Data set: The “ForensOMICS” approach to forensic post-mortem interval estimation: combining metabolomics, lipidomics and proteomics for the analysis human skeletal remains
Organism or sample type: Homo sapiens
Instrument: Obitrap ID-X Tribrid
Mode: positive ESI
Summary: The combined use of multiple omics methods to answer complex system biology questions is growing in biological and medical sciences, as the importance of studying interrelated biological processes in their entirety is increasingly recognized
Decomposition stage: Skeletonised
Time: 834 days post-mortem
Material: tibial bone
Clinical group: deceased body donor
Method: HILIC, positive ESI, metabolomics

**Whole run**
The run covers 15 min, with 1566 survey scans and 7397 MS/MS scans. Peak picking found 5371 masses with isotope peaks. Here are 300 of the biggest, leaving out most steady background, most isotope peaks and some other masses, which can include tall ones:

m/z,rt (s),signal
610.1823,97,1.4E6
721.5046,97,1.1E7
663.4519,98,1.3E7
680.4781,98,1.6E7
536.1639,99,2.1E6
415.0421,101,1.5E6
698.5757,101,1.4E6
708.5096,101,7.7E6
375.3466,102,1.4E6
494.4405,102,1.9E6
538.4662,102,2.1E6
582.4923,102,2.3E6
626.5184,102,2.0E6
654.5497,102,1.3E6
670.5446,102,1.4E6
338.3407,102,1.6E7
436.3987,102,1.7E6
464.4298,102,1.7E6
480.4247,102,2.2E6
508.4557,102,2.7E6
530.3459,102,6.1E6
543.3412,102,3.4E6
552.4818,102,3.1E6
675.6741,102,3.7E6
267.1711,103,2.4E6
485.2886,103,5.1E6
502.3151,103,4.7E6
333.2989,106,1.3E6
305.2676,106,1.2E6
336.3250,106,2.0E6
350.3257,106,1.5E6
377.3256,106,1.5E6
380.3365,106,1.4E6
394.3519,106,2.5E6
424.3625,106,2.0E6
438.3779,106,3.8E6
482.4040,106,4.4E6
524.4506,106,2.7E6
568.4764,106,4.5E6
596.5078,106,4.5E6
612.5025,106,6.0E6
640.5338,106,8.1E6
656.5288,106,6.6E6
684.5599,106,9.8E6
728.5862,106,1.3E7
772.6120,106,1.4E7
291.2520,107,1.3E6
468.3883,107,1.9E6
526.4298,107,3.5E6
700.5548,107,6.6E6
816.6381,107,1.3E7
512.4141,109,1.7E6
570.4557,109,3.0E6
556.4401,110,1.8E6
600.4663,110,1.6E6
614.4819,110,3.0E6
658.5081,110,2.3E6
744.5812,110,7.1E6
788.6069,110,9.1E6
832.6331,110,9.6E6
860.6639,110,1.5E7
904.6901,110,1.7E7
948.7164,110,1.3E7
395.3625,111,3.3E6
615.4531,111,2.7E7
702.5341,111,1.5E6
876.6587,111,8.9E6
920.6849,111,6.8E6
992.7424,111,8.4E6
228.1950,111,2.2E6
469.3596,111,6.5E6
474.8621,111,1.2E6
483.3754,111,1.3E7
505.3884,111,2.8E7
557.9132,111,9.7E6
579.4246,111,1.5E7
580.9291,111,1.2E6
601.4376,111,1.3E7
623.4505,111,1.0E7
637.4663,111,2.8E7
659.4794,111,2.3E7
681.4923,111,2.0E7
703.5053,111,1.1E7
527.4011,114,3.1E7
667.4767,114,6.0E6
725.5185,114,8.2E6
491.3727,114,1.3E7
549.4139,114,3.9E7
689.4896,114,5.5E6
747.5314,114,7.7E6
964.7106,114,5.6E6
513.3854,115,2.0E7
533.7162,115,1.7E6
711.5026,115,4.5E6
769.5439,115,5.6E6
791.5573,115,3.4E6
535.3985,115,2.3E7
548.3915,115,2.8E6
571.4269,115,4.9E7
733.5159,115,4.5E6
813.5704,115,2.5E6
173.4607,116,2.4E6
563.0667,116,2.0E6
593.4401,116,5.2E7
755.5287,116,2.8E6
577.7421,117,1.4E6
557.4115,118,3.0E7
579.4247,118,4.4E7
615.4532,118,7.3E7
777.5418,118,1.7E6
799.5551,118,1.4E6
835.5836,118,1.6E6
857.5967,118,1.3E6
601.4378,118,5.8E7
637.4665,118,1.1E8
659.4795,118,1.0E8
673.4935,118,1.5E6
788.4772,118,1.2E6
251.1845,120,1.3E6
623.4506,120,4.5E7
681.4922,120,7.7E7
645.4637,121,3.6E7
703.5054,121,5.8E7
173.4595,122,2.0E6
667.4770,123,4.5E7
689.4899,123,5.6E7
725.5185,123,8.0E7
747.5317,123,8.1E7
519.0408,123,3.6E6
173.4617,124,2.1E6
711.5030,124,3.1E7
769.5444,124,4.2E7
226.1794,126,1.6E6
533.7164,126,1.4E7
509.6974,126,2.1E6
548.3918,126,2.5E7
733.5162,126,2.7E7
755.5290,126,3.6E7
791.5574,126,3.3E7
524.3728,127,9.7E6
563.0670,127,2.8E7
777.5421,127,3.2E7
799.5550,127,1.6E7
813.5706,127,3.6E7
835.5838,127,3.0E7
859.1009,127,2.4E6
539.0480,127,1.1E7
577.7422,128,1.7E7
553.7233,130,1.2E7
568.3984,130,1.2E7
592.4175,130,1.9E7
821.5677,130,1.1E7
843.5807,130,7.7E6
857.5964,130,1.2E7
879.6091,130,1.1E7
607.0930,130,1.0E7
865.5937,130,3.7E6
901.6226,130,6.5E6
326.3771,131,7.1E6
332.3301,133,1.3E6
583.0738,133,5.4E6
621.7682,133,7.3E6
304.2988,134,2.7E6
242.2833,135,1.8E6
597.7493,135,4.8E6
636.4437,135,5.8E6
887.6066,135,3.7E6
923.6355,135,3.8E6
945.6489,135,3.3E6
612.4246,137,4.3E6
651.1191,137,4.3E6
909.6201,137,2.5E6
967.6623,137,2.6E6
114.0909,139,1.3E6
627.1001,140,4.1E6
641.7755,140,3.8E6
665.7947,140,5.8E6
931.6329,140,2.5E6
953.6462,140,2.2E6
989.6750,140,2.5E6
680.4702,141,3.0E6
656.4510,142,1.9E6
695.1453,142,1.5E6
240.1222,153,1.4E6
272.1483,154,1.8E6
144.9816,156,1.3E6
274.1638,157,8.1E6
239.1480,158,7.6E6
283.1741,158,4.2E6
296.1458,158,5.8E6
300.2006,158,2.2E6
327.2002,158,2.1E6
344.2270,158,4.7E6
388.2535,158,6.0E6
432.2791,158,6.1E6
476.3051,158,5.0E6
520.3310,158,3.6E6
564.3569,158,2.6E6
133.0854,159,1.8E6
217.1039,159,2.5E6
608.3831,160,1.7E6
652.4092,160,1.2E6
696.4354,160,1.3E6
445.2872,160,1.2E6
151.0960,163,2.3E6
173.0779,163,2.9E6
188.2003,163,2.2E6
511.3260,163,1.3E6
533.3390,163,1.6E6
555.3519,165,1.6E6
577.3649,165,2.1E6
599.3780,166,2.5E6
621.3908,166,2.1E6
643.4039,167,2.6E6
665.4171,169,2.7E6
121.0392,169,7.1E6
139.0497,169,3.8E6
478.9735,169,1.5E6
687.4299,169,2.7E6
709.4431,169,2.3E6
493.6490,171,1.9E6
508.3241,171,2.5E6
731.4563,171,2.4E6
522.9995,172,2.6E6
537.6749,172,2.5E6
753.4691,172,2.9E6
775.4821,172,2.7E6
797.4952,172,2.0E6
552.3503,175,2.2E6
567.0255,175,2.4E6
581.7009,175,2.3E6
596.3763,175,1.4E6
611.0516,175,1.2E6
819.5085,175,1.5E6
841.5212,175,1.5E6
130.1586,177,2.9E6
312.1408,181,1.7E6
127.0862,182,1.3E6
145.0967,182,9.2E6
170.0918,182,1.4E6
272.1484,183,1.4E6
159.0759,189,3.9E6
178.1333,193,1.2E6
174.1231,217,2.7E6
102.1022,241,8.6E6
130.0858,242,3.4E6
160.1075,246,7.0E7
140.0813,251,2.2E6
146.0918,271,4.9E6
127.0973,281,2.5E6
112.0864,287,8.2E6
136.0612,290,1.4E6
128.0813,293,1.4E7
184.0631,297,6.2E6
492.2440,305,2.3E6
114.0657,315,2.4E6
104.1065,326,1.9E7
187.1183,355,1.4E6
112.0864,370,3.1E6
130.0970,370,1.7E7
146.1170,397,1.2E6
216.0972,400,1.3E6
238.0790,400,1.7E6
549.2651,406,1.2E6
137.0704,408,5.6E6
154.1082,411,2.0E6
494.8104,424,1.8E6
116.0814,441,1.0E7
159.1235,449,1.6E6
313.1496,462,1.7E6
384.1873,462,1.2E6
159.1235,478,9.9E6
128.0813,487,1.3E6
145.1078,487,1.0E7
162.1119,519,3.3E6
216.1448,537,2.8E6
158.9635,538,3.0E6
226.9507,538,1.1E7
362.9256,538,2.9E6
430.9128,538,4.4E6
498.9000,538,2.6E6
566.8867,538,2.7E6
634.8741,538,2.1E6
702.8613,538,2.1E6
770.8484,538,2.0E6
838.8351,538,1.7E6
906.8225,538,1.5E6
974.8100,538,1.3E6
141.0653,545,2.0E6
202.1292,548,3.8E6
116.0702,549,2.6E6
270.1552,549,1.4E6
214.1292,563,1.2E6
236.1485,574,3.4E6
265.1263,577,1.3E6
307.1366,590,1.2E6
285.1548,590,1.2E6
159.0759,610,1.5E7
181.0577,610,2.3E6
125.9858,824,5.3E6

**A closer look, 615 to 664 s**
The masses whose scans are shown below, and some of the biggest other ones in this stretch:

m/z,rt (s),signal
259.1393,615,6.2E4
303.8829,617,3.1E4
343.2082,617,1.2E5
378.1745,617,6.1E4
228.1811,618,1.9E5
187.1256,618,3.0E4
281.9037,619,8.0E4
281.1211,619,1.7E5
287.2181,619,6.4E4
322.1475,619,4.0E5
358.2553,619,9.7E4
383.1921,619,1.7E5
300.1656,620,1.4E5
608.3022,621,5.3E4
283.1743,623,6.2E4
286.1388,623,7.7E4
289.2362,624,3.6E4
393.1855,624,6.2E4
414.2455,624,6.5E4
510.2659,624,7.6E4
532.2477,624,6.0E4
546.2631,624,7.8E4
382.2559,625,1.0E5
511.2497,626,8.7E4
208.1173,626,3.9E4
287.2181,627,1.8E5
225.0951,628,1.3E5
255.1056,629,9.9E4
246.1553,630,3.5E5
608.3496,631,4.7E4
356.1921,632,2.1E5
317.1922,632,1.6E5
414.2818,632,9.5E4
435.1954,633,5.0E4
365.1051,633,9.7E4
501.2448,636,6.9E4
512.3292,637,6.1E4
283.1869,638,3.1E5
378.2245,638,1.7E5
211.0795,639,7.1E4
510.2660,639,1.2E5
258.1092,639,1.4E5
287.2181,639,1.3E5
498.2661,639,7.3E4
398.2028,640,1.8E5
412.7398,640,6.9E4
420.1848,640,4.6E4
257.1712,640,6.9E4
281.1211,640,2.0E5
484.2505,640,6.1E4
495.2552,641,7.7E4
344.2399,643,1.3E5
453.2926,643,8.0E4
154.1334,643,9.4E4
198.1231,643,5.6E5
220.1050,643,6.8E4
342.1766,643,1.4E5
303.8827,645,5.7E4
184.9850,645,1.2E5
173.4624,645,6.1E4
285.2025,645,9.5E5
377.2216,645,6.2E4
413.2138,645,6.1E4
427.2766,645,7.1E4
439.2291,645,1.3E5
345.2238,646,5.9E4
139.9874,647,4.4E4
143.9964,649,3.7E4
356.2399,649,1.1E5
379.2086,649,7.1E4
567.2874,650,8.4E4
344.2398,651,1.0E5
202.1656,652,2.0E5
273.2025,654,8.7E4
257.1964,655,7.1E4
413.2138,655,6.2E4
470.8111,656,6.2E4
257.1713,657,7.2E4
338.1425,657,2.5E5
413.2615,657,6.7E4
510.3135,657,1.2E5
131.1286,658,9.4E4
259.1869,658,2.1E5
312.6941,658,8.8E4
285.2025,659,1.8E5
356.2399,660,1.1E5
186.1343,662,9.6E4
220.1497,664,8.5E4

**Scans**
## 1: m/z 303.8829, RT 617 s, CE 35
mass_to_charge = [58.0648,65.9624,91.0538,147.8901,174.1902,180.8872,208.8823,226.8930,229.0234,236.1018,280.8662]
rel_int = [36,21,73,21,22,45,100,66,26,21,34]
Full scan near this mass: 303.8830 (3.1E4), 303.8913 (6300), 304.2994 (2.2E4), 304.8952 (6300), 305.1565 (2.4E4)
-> Reads as inorganic or metal-containing ion. The spectrum may be mixed.

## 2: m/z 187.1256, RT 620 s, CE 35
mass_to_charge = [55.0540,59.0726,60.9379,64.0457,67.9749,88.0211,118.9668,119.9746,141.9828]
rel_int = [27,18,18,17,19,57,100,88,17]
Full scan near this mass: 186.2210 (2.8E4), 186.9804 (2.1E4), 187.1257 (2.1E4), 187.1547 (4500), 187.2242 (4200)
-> The ion is C9H19N2S+. A better scan would help confirm this. Some main peaks are unassigned, so the spectrum may be mixed. The spectrum may be mixed.

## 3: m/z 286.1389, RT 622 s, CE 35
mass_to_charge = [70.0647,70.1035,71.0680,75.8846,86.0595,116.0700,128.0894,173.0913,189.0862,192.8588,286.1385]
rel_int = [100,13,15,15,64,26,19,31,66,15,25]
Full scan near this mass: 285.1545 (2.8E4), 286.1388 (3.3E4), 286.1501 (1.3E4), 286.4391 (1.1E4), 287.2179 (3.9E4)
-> [M+H]+ of C12H19N3O5; a weak lead is O=C(O)CNC(=O)C1CC(O)CN1C(=O)C1CCCN1 or something close to it. Class: Carboxylic acids and derivatives.
Fragment ions: 70.0647: C4H8N+ | 86.0595: C4H8NO+ | 116.0700: C5H10NO2+ | 173.0913: C7H13N2O3+ | 189.0862: C7H13N2O4+ (C5H7NO lost) | 286.1385: precursor

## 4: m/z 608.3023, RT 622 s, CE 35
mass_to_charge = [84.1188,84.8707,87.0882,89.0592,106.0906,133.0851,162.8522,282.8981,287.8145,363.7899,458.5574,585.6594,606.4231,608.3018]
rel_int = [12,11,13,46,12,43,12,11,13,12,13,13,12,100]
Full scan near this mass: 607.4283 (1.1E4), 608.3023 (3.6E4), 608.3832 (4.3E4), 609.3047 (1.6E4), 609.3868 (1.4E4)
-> No confident formula. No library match. The spectrum may be mixed.

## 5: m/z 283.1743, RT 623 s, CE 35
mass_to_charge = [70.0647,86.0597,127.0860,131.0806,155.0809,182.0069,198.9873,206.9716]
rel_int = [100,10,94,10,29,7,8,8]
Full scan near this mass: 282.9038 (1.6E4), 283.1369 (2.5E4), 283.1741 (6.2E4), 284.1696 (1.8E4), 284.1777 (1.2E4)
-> No confident formula. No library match.

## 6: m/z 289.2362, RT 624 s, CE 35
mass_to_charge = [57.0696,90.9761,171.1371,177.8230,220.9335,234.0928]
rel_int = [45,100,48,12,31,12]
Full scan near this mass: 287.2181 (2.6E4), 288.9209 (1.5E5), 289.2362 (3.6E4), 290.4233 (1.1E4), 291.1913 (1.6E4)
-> Likely formula C16H32O4 ([M+H]+, ion C16H33O4+). Some main peaks are unassigned, so the spectrum may be mixed. The spectrum may be mixed.

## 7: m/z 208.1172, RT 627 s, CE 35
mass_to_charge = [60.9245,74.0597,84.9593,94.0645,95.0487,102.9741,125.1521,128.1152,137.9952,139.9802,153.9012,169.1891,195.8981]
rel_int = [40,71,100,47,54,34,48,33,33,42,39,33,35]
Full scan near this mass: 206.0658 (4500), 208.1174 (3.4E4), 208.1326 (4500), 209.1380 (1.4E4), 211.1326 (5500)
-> Likely formula C8H17NO5 ([M+H]+, ion C8H18NO5+). Some main peaks are unassigned, so the spectrum may be mixed.

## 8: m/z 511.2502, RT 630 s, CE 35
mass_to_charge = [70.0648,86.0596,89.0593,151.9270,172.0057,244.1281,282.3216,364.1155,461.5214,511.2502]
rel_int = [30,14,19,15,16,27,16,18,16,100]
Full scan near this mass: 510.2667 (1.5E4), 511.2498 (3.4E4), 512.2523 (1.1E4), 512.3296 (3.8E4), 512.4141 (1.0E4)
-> Likely formula C22H34N6O8 ([M+H]+, ion C22H35N6O8+). A better scan would help confirm this.
Candidates for C22H34N6O8 [M+H]+, with the chance of each: CC(NC(=O)C1CCCN1C(=O)CNC(=O)C1CC(O)CN1C(=O)C1CCCN1)C(=O)NCC(=O)O (in silico): 0.15 | something else: 0.85
Fragment ions: 70.0648: C4H8N+ | 86.0596: C4H8NO+ | 89.0593: C4H9O2+ | 244.1281: C10H18N3O4+ | 364.1155: C19H16N4O4+• | 511.2502: precursor

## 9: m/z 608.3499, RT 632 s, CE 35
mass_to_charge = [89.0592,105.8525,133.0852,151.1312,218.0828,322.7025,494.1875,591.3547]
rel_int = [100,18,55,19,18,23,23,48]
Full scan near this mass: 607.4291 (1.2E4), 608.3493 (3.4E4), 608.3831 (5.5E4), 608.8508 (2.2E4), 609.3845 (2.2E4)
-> No confident formula. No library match. The spectrum may be mixed.

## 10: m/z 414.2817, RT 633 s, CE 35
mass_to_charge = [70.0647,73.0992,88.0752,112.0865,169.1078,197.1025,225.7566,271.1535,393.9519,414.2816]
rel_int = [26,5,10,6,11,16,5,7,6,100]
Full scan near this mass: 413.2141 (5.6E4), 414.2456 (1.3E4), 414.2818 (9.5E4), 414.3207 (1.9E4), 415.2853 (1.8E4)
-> No confident formula. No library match.

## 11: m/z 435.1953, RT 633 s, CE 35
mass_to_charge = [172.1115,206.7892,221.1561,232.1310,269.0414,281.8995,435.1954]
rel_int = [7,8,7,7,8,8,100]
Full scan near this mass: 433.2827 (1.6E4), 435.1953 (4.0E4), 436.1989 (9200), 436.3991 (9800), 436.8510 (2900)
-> Tentative composition C17H28N6NaO6+. Another ion of the same compound would help confirm this.

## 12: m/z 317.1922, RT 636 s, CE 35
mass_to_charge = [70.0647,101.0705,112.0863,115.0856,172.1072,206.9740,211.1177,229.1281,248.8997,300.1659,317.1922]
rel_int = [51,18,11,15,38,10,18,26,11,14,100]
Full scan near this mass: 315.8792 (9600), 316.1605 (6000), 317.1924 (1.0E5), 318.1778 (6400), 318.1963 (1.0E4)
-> Likely formula C12H24N6O4 ([M+H]+, ion C12H25N6O4+). Class: Polypeptides.
Fragment ions: 70.0647: C4H8N+ | 101.0705: C4H9N2O+ | 112.0863: C5H10N3+ | 115.0856: C5H11N2O+ | 172.1072: C7H14N3O2+ | 211.1177: C9H15N4O2+ | 229.1281: C9H17N4O3+ (C3H8N2O lost) | 300.1659: C12H22N5O4+ (NH3 lost) | 317.1922: precursor

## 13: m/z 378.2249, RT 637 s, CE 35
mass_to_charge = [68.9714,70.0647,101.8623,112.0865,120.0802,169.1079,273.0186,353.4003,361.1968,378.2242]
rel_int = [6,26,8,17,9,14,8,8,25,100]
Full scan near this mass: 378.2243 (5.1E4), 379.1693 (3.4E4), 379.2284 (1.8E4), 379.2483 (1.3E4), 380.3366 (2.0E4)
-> Likely formula C17H27N7O3 ([M+H]+, ion C17H28N7O3+).
Candidates for C17H27N7O3 [M+H]+, with the chance of each: N=C(N)NCCCC(N)C(=O)NCC(=O)NC(Cc1ccccc1)C(N)=O (in silico): 0.14 | something else: 0.86
Fragment ions: 70.0647: C4H8N+ | 112.0865: C5H10N3+ | 120.0802: C8H10N+ | 169.1079: C7H13N4O+ | 361.1968: C17H25N6O3+ (NH3 lost) | 378.2242: precursor

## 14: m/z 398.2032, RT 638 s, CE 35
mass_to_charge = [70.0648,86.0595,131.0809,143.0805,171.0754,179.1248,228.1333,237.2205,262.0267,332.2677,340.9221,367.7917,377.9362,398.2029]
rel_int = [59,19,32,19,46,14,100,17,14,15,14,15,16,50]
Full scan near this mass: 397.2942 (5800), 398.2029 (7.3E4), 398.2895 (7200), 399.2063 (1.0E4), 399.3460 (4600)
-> Likely formula C17H27N5O6 ([M+H]+, ion C17H28N5O6+). Class: Carboxylic acids and derivatives.
Fragment ions: 70.0648: C4H8N+ | 86.0595: C4H8NO+ | 131.0809: C5H11N2O2+ | 143.0805: C6H11N2O2+ | 171.0754: C7H11N2O3+ | 228.1333: C10H18N3O3+ | 398.2029: precursor

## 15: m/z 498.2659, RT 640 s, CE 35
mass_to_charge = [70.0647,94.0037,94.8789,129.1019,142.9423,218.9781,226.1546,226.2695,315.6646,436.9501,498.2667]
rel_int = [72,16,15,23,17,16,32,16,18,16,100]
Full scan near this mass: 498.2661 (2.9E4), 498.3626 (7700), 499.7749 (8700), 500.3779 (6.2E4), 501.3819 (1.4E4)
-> No confident formula. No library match.

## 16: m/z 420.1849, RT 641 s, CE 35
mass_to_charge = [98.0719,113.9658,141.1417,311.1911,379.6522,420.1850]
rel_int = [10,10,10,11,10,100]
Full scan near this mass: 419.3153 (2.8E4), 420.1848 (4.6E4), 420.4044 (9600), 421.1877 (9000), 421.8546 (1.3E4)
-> The ion is C17H27N5NaO6+. Another ion of the same compound would help confirm this.

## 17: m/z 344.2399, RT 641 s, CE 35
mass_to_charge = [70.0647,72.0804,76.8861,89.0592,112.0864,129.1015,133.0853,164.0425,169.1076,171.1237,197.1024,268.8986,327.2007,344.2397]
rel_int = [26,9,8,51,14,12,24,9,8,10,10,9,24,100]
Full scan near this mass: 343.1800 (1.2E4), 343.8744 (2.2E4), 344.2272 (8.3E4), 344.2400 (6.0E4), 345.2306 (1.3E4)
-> No confident formula. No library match. The spectrum may be mixed.

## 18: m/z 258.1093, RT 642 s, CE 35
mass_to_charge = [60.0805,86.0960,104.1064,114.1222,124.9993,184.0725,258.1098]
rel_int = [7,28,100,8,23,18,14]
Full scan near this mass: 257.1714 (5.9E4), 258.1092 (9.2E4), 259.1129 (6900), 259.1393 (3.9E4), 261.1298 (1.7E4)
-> [M]+, C8H21NO6P, C[N+](C)(C)CCOP(=O)(O)OCC(O)CO, Glycero-3-phosphocholine [level 2]. Belongs to Lipids and lipid-like molecules / Glycerophospholipids.
Fragment ions: 60.0805: C3H10N+ | 86.0960: C5H12N+ | 104.1064: C5H14NO+ | 124.9993: C2H6O4P+ | 184.0725: C5H15NO4P+ (C3H6O2 lost) | 258.1098: precursor

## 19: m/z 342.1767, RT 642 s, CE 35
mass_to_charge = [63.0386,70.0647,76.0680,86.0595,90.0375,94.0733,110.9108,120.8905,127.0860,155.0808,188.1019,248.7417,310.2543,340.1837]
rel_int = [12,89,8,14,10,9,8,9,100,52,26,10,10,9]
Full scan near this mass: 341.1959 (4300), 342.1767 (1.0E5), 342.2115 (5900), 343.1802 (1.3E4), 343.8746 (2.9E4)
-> No confident formula. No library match.

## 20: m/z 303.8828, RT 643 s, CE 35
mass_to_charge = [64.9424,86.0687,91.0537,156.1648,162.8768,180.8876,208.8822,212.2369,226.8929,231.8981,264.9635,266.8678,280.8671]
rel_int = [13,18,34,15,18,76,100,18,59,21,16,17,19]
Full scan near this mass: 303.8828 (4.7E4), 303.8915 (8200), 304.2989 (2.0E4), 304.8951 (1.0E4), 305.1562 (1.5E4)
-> Reads as inorganic or metal-containing ion.

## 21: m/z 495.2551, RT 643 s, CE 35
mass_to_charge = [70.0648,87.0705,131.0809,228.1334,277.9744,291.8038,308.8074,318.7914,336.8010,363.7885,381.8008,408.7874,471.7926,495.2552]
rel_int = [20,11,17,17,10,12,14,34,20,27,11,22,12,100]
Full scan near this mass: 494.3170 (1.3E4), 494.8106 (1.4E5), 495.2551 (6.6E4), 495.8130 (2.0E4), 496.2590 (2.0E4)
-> Tentative composition C22H35N6O7+. The call may need more than this one scan. Some main peaks are unassigned, so the spectrum may be mixed. The spectrum may be mixed.

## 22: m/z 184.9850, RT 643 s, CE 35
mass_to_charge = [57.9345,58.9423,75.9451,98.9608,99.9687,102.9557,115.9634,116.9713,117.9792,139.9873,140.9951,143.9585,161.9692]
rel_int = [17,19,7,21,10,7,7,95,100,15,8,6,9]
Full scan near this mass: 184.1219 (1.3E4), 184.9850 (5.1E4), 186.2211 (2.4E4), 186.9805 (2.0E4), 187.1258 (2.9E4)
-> Reads as inorganic or metal-containing ion.

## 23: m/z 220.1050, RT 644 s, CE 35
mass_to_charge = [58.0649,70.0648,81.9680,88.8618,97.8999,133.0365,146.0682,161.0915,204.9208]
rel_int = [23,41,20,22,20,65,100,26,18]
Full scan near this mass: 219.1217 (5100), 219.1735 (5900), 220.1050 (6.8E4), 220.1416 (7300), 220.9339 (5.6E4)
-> Tentatively Hercynine, C[N+](C)(C)C(Cc1cnc[nH]1)C(=O)[O-] (C9H15N3O2, [M+Na]+). Class: Carboxylic acids and derivatives. A better scan would help confirm this.
Candidates for C9H15N3O2 [M+Na]+, with the chance of each: Hercynine, C[N+](C)(C)C(Cc1cnc[nH]1)C(=O)[O-]: 0.52 | something else: 0.48
Fragment ions: 58.0649: C3H8N+ | 70.0648: C4H8N+ | 133.0365: C5H6N2NaO+ (C4H9NO lost) | 146.0682: C6H9N3Na+ (C3H6O2 lost)

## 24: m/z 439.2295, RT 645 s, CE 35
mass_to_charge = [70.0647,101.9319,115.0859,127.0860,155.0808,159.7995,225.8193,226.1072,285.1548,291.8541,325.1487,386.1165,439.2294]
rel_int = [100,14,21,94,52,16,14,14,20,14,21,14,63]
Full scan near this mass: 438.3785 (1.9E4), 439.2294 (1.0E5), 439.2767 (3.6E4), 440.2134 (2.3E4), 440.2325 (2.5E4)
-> No confident formula. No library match.

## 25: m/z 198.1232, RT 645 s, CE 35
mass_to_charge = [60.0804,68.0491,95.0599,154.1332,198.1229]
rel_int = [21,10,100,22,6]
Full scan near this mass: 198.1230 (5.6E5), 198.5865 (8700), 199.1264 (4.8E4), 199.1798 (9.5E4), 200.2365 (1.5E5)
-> Appears at about the same time as scan 23, and the two masses fit one molecule, C9H15N3O2, as [M+Na]+ there and [M+H]+ here. [M+H]+ of C9H15N3O2, probably Hercynine, C[N+](C)(C)C(Cc1cnc[nH]1)C(=O)[O-]. Class: Carboxylic acids and derivatives.
Candidates for C9H15N3O2 [M+H]+, with the chance of each: Hercynine, C[N+](C)(C)C(Cc1cnc[nH]1)C(=O)[O-]: 0.71 | something else: 0.29
Fragment ions: 60.0804: C3H10N+ protonated trimethylamine | 68.0491: C4H6N+ | 95.0599: C5H7N2+ | 154.1332: C8H16N3+ (CO2 lost) | 198.1229: precursor

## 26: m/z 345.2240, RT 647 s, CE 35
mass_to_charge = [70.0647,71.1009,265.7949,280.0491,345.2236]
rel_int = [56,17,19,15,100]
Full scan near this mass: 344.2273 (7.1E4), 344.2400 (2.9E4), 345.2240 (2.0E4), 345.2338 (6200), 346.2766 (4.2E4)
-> Tentative composition C14H29N6O4+. A better scan would help confirm this.
Candidates for C14H28N6O4 [M+H]+, with the chance of each: Ile-Gly-Arg, CCC(C)C(N)C(=O)NCC(=O)NC(CCCN=C(N)N)C(=O)O: 0.08 | Arg-Gly-Ile, CCC(C)C(NC(=O)CNC(=O)C(N)CCCN=C(N)N)C(=O)O: 0.06 | Ile-Arg-Gly, CCC(C)C(N)C(=O)NC(CCCN=C(N)N)C(=O)NCC(=O)O: 0.06 | Arg-Ile-Gly, CCC(C)C(NC(=O)C(N)CCCN=C(N)N)C(=O)NCC(=O)O: 0.04 | Leu-Arg-Gly, CC(C)CC(N)C(=O)NC(CCCN=C(N)N)C(=O)NCC(=O)O: 0.03 | something else: 0.73
Fragment ions: 70.0647: C4H8N+ | 345.2236: precursor

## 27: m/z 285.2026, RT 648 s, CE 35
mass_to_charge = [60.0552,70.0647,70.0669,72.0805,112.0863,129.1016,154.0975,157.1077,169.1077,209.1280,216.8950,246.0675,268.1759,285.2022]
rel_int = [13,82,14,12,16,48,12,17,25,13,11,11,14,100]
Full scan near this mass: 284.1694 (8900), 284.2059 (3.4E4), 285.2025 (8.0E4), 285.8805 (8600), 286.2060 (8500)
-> Likely formula C12H24N6O2 ([M+H]+, ion C12H25N6O2+). Class: Carboxylic acids and derivatives.
Candidates for C12H24N6O2 [M+H]+, with the chance of each: NC(N)=NCCCC(N)C(=O)NCC(=O)N1CCCC1 (in silico): 0.22 | something else: 0.78
Fragment ions: 70.0647: C4H8N+ | 72.0805: C4H10N+ | 112.0863: C5H10N3+ | 129.1016: C6H13N2O+ | 154.0975: C7H12N3O+ | 157.1077: C6H13N4O+ | 169.1077: C7H13N4O+ | 268.1759: C12H22N5O2+ (NH3 lost) | 285.2022: precursor

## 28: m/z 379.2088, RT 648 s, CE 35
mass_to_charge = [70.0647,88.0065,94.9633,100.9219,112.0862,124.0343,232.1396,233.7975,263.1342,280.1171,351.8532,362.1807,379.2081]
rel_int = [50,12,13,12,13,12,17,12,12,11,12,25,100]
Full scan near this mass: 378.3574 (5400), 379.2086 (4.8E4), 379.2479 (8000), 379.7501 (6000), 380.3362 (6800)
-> [M+H]+ of C17H26N6O4; a weak lead is Arg-Gly-Phe, NC(N)=NCCCC(N)C(=O)NCC(=O)NC(Cc1ccccc1)C(=O)O or something close to it. Class: Polypeptides. A better scan would help confirm this.
Fragment ions: 70.0647: C4H8N+ | 112.0862: C5H10N3+ | 232.1396: C8H18N5O3+ | 280.1171: C15H14N5O+ | 362.1807: C17H24N5O4+ (NH3 lost) | 379.2081: precursor

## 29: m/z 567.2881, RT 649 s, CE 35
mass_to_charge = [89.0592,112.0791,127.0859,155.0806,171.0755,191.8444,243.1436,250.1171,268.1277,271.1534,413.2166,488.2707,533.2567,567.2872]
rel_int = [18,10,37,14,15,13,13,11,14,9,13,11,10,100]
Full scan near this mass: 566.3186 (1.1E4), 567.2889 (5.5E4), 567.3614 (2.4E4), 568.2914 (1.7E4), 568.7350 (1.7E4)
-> No confident formula. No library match.

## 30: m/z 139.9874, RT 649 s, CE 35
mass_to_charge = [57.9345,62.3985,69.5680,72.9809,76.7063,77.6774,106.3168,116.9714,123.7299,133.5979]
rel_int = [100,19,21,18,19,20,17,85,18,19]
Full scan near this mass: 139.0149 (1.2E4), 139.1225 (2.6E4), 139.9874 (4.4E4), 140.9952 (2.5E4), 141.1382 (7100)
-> Reads as inorganic or metal-containing ion. A better scan would help confirm this.

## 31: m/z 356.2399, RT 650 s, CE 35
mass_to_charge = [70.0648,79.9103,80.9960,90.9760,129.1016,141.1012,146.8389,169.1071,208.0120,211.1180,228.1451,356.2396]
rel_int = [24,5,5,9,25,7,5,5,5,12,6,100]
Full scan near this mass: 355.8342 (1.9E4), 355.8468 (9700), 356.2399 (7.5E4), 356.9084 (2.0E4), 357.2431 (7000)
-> No confident formula. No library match.

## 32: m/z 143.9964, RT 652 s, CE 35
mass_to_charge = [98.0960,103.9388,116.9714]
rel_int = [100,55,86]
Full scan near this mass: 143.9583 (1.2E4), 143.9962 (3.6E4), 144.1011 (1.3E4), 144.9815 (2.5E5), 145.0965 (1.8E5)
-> Reads as inorganic or metal-containing ion. A better scan would help confirm this.

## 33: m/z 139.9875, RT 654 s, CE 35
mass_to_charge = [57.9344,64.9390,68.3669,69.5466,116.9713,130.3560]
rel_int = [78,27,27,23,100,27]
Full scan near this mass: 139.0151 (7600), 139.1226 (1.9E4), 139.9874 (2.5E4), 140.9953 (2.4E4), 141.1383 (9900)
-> Reads as inorganic or metal-containing ion. A better scan would help confirm this.

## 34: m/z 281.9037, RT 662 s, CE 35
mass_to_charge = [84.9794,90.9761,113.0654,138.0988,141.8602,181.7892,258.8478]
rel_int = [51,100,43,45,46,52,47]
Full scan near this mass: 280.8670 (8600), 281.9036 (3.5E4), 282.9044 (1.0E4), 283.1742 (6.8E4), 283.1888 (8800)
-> Reads as inorganic or metal-containing ion.

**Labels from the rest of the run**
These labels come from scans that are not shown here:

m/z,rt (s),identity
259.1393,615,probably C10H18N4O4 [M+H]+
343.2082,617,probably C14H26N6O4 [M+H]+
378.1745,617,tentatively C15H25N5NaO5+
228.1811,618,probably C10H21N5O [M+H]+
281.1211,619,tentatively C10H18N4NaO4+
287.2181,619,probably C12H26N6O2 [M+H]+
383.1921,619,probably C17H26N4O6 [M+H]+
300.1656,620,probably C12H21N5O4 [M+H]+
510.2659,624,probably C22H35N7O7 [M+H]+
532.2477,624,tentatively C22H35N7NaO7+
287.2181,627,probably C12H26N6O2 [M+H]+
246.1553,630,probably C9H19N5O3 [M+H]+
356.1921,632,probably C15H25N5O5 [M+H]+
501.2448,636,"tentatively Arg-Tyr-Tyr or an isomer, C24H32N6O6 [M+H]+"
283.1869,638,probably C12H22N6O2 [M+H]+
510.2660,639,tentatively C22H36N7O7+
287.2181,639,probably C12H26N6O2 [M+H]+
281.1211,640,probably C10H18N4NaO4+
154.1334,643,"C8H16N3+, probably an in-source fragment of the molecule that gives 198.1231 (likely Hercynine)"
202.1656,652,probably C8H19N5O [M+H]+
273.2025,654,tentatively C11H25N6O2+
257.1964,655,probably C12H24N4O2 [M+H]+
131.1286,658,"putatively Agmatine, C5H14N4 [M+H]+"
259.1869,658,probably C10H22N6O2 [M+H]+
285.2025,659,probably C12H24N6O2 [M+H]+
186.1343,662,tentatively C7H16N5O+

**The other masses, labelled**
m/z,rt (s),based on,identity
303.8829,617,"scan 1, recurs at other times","probably an inorganic or metal-containing ion (perhaps background, or a peak's tail)"
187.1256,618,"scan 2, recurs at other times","probably C9H19N2S+ (the spectrum may be mixed) (perhaps background, or a peak's tail)"
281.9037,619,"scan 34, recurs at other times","probably an inorganic or metal-containing ion (perhaps background, or a peak's tail)"
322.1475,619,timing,probably [M+Na]+ of the molecule that gives 300.1656 (C12H21N5O4)
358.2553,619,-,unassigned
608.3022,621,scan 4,unassigned
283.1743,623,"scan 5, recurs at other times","unassigned (perhaps background, or a peak's tail)"
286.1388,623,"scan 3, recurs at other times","tentatively O=C(O)CNC(=O)C1CC(O)CN1C(=O)C1CCCN1 or an isomer, C12H19N3O5 [M+H]+ (perhaps background, or a peak's tail)"
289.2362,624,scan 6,probably C16H32O4 [M+H]+ (the spectrum may be mixed)
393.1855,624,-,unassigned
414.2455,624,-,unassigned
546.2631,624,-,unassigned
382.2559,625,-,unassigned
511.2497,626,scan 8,probably C22H34N6O8 [M+H]+
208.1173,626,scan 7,probably C8H17NO5 [M+H]+ (the spectrum may be mixed)
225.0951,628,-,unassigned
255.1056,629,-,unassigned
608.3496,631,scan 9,unassigned
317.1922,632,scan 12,probably C12H24N6O4 [M+H]+
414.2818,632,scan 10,unassigned
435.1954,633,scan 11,tentatively C17H28N6NaO6+
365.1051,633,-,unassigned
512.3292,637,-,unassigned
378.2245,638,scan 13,probably C17H27N7O3 [M+H]+
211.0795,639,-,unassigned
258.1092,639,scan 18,"putatively Glycero-3-phosphocholine, C8H21NO6P [M]+"
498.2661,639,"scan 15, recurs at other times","unassigned (perhaps background, or a peak's tail)"
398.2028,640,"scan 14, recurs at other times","probably C17H27N5O6 [M+H]+ (perhaps background, or a peak's tail)"
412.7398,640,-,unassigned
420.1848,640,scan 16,probably C17H27N5NaO6+
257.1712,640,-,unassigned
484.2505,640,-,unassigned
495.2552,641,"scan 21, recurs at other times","tentatively C22H35N6O7+ (the spectrum may be mixed) (perhaps background, or a peak's tail)"
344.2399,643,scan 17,unassigned
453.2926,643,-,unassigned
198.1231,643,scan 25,"likely Hercynine, C9H15N3O2 [M+H]+"
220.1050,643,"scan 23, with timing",probably [M+Na]+ of the molecule that gives 198.1231 (likely Hercynine)
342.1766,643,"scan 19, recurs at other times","unassigned (perhaps background, or a peak's tail)"
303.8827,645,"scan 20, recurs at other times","probably an inorganic or metal-containing ion (perhaps background, or a peak's tail)"
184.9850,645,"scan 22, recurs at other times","probably an inorganic or metal-containing ion (perhaps background, or a peak's tail)"
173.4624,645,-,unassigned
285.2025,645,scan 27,probably C12H24N6O2 [M+H]+
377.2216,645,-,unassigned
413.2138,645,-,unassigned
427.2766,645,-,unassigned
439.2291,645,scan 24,unassigned
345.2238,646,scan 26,tentatively C14H29N6O4+
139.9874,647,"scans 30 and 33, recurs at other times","probably an inorganic or metal-containing ion (perhaps background, or a peak's tail)"
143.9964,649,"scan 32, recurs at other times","probably an inorganic or metal-containing ion (perhaps background, or a peak's tail)"
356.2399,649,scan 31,unassigned
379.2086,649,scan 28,"tentatively Arg-Gly-Phe or an isomer, C17H26N6O4 [M+H]+"
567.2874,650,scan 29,unassigned
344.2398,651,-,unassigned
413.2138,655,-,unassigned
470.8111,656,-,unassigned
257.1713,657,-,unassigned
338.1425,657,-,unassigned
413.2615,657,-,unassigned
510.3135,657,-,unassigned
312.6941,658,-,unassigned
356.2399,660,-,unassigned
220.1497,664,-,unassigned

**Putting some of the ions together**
- At 620 s, 2 masses probably come from one molecule, C12H21N5O4: 300.1656 [M+H]+ and 322.1475 [M+Na]+.
- At 643 s, 3 masses probably come from one molecule, likely Hercynine (C9H15N3O2): 198.1231 [M+H]+, 220.1050 [M+Na]+ and 154.1334 fragment.